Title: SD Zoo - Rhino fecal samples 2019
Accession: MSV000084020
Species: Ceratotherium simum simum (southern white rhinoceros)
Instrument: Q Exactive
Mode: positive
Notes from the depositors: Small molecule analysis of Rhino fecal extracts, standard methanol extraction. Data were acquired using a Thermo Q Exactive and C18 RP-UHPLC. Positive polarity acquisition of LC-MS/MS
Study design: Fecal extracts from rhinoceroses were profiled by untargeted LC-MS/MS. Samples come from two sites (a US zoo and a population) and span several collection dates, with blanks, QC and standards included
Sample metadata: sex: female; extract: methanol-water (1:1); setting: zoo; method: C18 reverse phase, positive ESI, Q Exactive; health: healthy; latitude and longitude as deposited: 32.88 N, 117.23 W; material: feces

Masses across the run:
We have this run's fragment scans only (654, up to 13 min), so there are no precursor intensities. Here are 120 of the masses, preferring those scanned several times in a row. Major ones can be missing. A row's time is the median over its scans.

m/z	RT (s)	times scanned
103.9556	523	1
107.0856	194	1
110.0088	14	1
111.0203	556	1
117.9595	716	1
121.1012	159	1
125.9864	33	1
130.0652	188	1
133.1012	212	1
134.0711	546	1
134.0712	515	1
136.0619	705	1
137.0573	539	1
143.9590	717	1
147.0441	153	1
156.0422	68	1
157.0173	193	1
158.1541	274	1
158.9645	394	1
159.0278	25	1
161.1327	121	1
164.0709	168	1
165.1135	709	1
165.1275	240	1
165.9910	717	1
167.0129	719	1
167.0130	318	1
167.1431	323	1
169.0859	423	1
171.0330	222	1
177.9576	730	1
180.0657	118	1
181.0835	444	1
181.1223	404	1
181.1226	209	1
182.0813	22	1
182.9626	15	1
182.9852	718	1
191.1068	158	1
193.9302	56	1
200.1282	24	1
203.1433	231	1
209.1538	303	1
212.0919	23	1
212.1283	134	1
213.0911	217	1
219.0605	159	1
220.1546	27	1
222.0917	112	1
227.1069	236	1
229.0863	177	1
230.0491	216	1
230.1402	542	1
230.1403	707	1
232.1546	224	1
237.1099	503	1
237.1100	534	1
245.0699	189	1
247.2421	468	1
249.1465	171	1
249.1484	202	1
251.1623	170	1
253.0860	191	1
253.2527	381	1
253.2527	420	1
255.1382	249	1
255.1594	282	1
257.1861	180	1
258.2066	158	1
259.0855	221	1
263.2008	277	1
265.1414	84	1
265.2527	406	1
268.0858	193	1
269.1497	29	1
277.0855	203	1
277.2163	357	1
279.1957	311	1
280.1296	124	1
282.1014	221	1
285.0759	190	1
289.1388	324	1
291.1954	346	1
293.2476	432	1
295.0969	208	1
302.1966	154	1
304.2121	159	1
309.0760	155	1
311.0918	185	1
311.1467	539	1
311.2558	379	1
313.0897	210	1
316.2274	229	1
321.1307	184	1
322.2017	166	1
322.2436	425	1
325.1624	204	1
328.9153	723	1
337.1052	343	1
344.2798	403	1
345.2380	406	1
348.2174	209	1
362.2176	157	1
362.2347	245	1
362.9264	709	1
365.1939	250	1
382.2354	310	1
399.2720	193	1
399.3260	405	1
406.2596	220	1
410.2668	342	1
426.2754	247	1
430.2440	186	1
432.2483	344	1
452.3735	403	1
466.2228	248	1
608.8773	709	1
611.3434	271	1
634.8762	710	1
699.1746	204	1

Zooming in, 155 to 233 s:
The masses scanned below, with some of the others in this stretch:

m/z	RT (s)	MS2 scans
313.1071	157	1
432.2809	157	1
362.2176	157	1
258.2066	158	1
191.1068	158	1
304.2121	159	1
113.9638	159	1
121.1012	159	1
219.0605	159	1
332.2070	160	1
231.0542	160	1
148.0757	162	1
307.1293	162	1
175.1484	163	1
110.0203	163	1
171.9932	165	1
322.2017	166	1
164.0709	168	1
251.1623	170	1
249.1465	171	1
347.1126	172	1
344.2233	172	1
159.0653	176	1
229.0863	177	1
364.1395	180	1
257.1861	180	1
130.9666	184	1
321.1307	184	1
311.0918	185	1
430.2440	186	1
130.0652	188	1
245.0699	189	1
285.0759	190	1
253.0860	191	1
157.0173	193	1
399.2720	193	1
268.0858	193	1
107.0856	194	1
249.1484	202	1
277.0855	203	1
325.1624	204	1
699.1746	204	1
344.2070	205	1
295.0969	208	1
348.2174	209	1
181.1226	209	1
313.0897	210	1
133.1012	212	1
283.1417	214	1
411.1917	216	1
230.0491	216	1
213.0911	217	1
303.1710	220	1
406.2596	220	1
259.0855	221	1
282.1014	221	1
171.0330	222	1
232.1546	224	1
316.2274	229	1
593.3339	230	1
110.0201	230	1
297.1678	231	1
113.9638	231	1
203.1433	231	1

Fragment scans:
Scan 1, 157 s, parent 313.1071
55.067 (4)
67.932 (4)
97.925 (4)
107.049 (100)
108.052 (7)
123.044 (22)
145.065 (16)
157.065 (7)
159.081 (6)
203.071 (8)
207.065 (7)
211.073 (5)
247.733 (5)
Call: Ion C18H17O5+, likely [M+H]+ of C18H16O5; structure open. Confidence 0.81.
Annotated peaks:
m/z 207.065 C11H11O4+
m/z 203.071 C12H11O3+
m/z 159.081 C11H11O+
m/z 157.065 C11H9O+
m/z 145.065 C10H9O+
m/z 123.044 C7H7O2+
m/z 107.049 C7H7O+

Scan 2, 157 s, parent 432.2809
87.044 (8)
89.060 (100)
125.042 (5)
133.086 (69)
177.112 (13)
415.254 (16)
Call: Likely Nonaethylene glycol, OCCOCCOCCOCCOCCOCCOCCOCCOCCO (C18H38O10, [M+NH4]+). Confidence 0.88.
Candidates for C18H38O10 [M+NH4]+, with the chance of each:
Nonaethylene glycol, OCCOCCOCCOCCOCCOCCOCCOCCOCCO: 88%
something else: 12%
Annotated peaks:
m/z 415.254 C18H39O10+
m/z 177.112 C8H17O4+ (piece *CCOCCOCCOCCO)
m/z 133.086 C6H13O3+ (piece *CCOCCOCCO)
m/z 89.060 C4H9O2+ (piece *CCOCCO)
m/z 87.044 C4H7O2+

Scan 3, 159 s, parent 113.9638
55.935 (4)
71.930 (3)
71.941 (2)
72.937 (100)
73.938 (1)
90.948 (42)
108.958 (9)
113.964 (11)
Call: Probably not a sample metabolite as such: iron adduct ion, FeC2H4NO+. Confidence 0.97.

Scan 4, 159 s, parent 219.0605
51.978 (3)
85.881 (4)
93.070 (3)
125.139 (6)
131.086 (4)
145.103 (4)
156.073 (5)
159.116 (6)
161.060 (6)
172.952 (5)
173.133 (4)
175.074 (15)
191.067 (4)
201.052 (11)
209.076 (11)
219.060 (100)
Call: By mass alone: 131.086 C10H11+.

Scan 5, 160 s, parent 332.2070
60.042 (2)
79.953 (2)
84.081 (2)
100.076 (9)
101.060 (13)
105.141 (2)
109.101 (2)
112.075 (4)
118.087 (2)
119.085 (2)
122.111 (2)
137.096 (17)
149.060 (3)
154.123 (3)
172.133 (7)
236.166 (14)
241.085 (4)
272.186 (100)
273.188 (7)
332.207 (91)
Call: Ion C16H30NO6+, likely [M+H]+ of C16H29NO6; structure open. Confidence 0.78.
Annotated peaks:
m/z 332.207 precursor
m/z 272.186 C14H26NO4+
m/z 172.133 C9H18NO2+
m/z 137.096 C9H13O+
m/z 101.060 C5H9O2+
m/z 100.076 C5H10NO+

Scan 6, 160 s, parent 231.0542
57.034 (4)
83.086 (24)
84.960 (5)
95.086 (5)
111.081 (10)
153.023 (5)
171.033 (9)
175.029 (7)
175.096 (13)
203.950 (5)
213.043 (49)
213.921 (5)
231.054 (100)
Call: Reads as metal adduct ion. A better scan would help confirm this. Confidence 0.93.

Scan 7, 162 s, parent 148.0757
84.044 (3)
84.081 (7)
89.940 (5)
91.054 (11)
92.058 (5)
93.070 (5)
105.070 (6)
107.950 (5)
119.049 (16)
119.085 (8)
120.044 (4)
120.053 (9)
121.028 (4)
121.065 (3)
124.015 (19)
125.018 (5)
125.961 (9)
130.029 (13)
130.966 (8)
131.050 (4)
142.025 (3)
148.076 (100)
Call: Best ion formula, uncertain: C9H10NO+.

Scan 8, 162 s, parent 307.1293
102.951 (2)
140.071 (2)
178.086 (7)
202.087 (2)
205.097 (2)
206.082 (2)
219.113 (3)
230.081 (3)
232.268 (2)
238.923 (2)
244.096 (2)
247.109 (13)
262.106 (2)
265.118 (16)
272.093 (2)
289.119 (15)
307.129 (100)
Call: Ion C15H19N2O5+, likely [M+H]+ of C15H18N2O5; structure open. Confidence 0.89.
Annotated peaks:
m/z 307.129 precursor
m/z 289.119 C15H17N2O4+
m/z 272.093 C15H14NO4+
m/z 265.118 C13H17N2O4+
m/z 247.109 C13H15N2O3+
m/z 230.081 C13H12NO3+
m/z 219.113 C12H15N2O2+
m/z 206.082 C11H12NO3+
m/z 205.097 C11H13N2O2+
m/z 202.087 C12H12NO2+
m/z 178.086 C10H12NO2+
m/z 140.071 C7H10NO2+

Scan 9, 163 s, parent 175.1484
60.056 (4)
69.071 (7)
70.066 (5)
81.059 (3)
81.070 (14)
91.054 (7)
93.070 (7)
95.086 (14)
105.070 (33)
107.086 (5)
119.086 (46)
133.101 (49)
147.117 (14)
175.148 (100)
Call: Precursor loses C2H4 to 147.117, C3H6 to 133.101, C4H8 to 119.086. By mass alone: 147.117 C11H15+, 133.101 C10H13+, 119.086 C9H11+, 107.086 C8H11+, 105.070 C8H9+, 95.086 C7H11+, 93.070 C7H9+, 91.054 C7H7+, 81.070 C6H9+.

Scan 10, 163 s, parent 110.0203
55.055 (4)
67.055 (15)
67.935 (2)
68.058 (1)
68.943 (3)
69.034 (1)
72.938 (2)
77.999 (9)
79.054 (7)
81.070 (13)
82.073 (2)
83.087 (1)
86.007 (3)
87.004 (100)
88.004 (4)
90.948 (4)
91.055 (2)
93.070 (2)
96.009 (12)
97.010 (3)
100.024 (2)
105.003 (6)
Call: Reads as inorganic or metal-containing ion. A better scan would help confirm this. Confidence 0.90.

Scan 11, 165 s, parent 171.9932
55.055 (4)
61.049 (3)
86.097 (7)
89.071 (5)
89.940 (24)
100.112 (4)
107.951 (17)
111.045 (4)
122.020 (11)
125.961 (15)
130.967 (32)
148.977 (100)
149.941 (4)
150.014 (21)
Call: Reads as inorganic or metal-containing ion. Confidence 0.80.

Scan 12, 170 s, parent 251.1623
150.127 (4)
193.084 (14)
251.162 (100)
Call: Best ion formula, uncertain: C13H24NaO3+. A better scan would help confirm this. Confidence 0.87.
Candidates for C13H24O3 [M+Na]+, with the chance of each:
menthyl lactate, CC1CCC(C(C)C)C(OC(=O)C(C)O)C1: 24%
something else: 76%
Annotated peaks:
m/z 251.162 precursor
m/z 193.084 C9H14NaO3+

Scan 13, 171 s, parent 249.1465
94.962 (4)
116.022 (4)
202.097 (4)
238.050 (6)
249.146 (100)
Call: Ion formula C13H22NaO3+; adduct and structure open. Another ion of the same compound would help confirm this.

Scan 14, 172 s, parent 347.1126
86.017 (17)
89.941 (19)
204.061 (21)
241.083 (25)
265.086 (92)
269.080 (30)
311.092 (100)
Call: Ion C18H19O7+, likely [M+H]+ of C18H18O7; structure open. Confidence 0.87.
Candidates for C18H18O7 [M+H]+, with the chance of each:
Icacenone, O=C1CC2C(CC3OC(=O)C4C3C23COC4(O)C(O)C3)c2occc21: 10%
O=C1OCC(C(O)c2ccc(O)c(O)c2)C1Cc1ccc(O)c(O)c1: 6%
O=C(O)CCCC1=C(CCCC(=O)O)C(=O)c2c(O)cccc2C1=O: 3%
something else: 81%
Annotated peaks:
m/z 311.092 C18H15O5+
m/z 269.080 C16H13O4+
m/z 265.086 C17H13O3+

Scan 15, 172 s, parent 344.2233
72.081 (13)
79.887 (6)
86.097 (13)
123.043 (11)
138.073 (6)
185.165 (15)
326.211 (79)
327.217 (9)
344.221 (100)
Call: Ranked ion formulas (unconfirmed): C21H30NO3+ 0.82. Top candidate: [M+H]+ of C21H29NO3. Under C21H30NO3+: fragment formulas: 326.211 C21H28NO2+, 86.097 C5H12N+, 72.081 C4H10N+.

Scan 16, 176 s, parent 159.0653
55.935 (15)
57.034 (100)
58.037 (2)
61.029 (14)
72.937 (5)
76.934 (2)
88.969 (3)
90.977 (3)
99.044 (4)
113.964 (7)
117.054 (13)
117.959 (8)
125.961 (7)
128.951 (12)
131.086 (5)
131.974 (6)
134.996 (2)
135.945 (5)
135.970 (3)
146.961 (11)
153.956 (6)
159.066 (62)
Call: Best ion formula, uncertain: C7H11O4+. Possibly formed in the source. Confidence 0.82.
Annotated peaks:
m/z 159.066 precursor
m/z 117.054 C5H9O3+
m/z 99.044 C5H7O2+
m/z 61.029 C2H5O2+
m/z 57.034 C3H5O+

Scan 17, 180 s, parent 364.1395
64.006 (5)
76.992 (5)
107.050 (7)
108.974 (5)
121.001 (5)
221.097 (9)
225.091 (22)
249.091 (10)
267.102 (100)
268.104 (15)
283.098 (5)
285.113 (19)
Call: Ion formula C18H22NO7+; adduct and structure open. A better scan would help confirm this. Confidence 0.93.
Annotated peaks:
m/z 285.113 C17H17O4+
m/z 283.098 C17H15O4+
m/z 267.102 C17H15O3+
m/z 249.091 C17H13O2+
m/z 225.091 C15H13O2+
m/z 221.097 C16H13O+
m/z 107.050 C7H7O+

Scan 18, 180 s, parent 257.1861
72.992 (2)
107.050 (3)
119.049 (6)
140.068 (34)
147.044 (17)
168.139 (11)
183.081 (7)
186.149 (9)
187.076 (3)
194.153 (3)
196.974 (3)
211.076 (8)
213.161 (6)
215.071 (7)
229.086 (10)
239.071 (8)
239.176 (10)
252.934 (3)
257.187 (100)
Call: Best ion formula, uncertain: C13H25N2O3+. A better scan would help confirm this.

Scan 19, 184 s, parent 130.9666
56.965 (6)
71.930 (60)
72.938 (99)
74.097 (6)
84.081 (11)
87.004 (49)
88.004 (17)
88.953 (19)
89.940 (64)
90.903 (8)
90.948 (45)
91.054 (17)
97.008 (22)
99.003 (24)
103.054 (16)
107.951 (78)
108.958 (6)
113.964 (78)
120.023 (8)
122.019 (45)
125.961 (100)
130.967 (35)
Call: Probably not a sample metabolite as such: iron adduct ion, FeC2H5NO2+. Confidence 0.97.

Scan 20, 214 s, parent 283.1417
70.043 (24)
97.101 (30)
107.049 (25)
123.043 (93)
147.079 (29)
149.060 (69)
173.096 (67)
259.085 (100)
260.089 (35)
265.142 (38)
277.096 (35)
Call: By mass alone: 107.049 C7H7O+, 97.101 C7H13+.

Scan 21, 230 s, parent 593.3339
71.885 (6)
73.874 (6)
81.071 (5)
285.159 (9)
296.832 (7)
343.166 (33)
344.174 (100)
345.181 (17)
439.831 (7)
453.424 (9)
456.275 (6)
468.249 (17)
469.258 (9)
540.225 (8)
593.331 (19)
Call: Ion C33H45N4O6+, likely [M+H]+ of C33H44N4O6; structure open. Confidence 0.72.
Candidates for C33H44N4O6 [M+H]+, with the chance of each:
CCC1=C(C)C(Cc2[nH]c(C=C3N=C(CC4NC(=O)C(C)C4CC)C(C)=C3CCC(=O)O)c(CCC(=O)O)c2C)NC1=O (in silico): 16%
something else: 84%
Annotated peaks:
m/z 593.331 precursor
m/z 468.249 C26H34N3O5+
m/z 456.275 C27H38NO5+
m/z 345.181 C19H25N2O4+
m/z 344.174 C19H24N2O4+•
m/z 343.166 C19H23N2O4+
m/z 285.159 C17H21N2O2+
m/z 81.071 C6H9+

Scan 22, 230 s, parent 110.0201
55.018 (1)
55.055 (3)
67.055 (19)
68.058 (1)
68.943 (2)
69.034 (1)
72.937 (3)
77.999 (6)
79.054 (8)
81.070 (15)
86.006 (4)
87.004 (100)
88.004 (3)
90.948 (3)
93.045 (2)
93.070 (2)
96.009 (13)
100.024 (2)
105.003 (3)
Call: Reads as inorganic or metal-containing ion. A better scan would help confirm this. Confidence 0.90.

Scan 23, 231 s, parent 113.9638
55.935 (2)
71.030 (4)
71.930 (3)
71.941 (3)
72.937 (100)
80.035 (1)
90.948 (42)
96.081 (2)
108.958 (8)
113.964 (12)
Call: Probably not a sample metabolite as such: iron adduct ion, FeC2H4NO+. Confidence 0.97.

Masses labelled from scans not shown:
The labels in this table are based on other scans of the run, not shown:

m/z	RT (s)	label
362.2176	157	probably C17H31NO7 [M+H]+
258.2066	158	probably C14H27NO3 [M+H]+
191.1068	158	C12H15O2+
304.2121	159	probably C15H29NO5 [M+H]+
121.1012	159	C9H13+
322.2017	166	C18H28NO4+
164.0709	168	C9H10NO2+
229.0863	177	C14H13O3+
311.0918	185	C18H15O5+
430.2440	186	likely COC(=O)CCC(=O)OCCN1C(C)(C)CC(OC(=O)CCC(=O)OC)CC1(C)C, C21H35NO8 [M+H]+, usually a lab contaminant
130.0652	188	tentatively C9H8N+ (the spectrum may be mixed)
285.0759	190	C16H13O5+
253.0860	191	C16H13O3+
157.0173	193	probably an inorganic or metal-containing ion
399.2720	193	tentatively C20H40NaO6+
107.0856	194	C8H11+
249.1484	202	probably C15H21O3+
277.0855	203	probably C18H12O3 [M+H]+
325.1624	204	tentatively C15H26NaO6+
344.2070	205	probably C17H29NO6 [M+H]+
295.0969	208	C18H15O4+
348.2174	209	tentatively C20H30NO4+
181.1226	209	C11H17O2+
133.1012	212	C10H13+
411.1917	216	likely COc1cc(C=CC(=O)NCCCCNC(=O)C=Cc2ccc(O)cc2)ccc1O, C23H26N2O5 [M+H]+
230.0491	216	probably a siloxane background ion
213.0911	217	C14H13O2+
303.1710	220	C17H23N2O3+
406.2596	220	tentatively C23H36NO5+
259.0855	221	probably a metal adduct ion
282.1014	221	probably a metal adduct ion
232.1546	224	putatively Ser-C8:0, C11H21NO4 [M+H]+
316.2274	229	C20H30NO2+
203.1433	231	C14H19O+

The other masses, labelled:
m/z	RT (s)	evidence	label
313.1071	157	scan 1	probably C18H16O5 [M+H]+
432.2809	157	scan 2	likely Nonaethylene glycol, C18H38O10 [M+NH4]+, usually a lab contaminant
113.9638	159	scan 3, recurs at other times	probably an iron adduct ion (perhaps background, or a peak's tail)
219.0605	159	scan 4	no label
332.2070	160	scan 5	probably C16H29NO6 [M+H]+
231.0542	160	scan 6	probably a metal adduct ion
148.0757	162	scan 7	tentatively C9H10NO+
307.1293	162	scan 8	probably C15H18N2O5 [M+H]+
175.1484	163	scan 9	no label
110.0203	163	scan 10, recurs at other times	probably an inorganic or metal-containing ion (perhaps background, or a peak's tail)
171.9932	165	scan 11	probably an inorganic or metal-containing ion
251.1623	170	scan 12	tentatively C13H24NaO3+
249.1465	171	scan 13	probably C13H22NaO3+
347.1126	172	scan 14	probably C18H18O7 [M+H]+
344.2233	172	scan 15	no label
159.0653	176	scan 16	tentatively C7H11O4+
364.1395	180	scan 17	probably C18H22NO7+
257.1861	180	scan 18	tentatively C13H25N2O3+
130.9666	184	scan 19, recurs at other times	probably an iron adduct ion (perhaps background, or a peak's tail)
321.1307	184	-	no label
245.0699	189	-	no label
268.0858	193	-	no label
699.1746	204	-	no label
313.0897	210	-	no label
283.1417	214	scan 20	no label
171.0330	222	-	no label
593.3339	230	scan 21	probably C33H44N4O6 [M+H]+
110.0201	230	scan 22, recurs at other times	probably an inorganic or metal-containing ion (perhaps background, or a peak's tail)
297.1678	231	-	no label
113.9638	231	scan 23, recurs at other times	probably an iron adduct ion (perhaps background, or a peak's tail)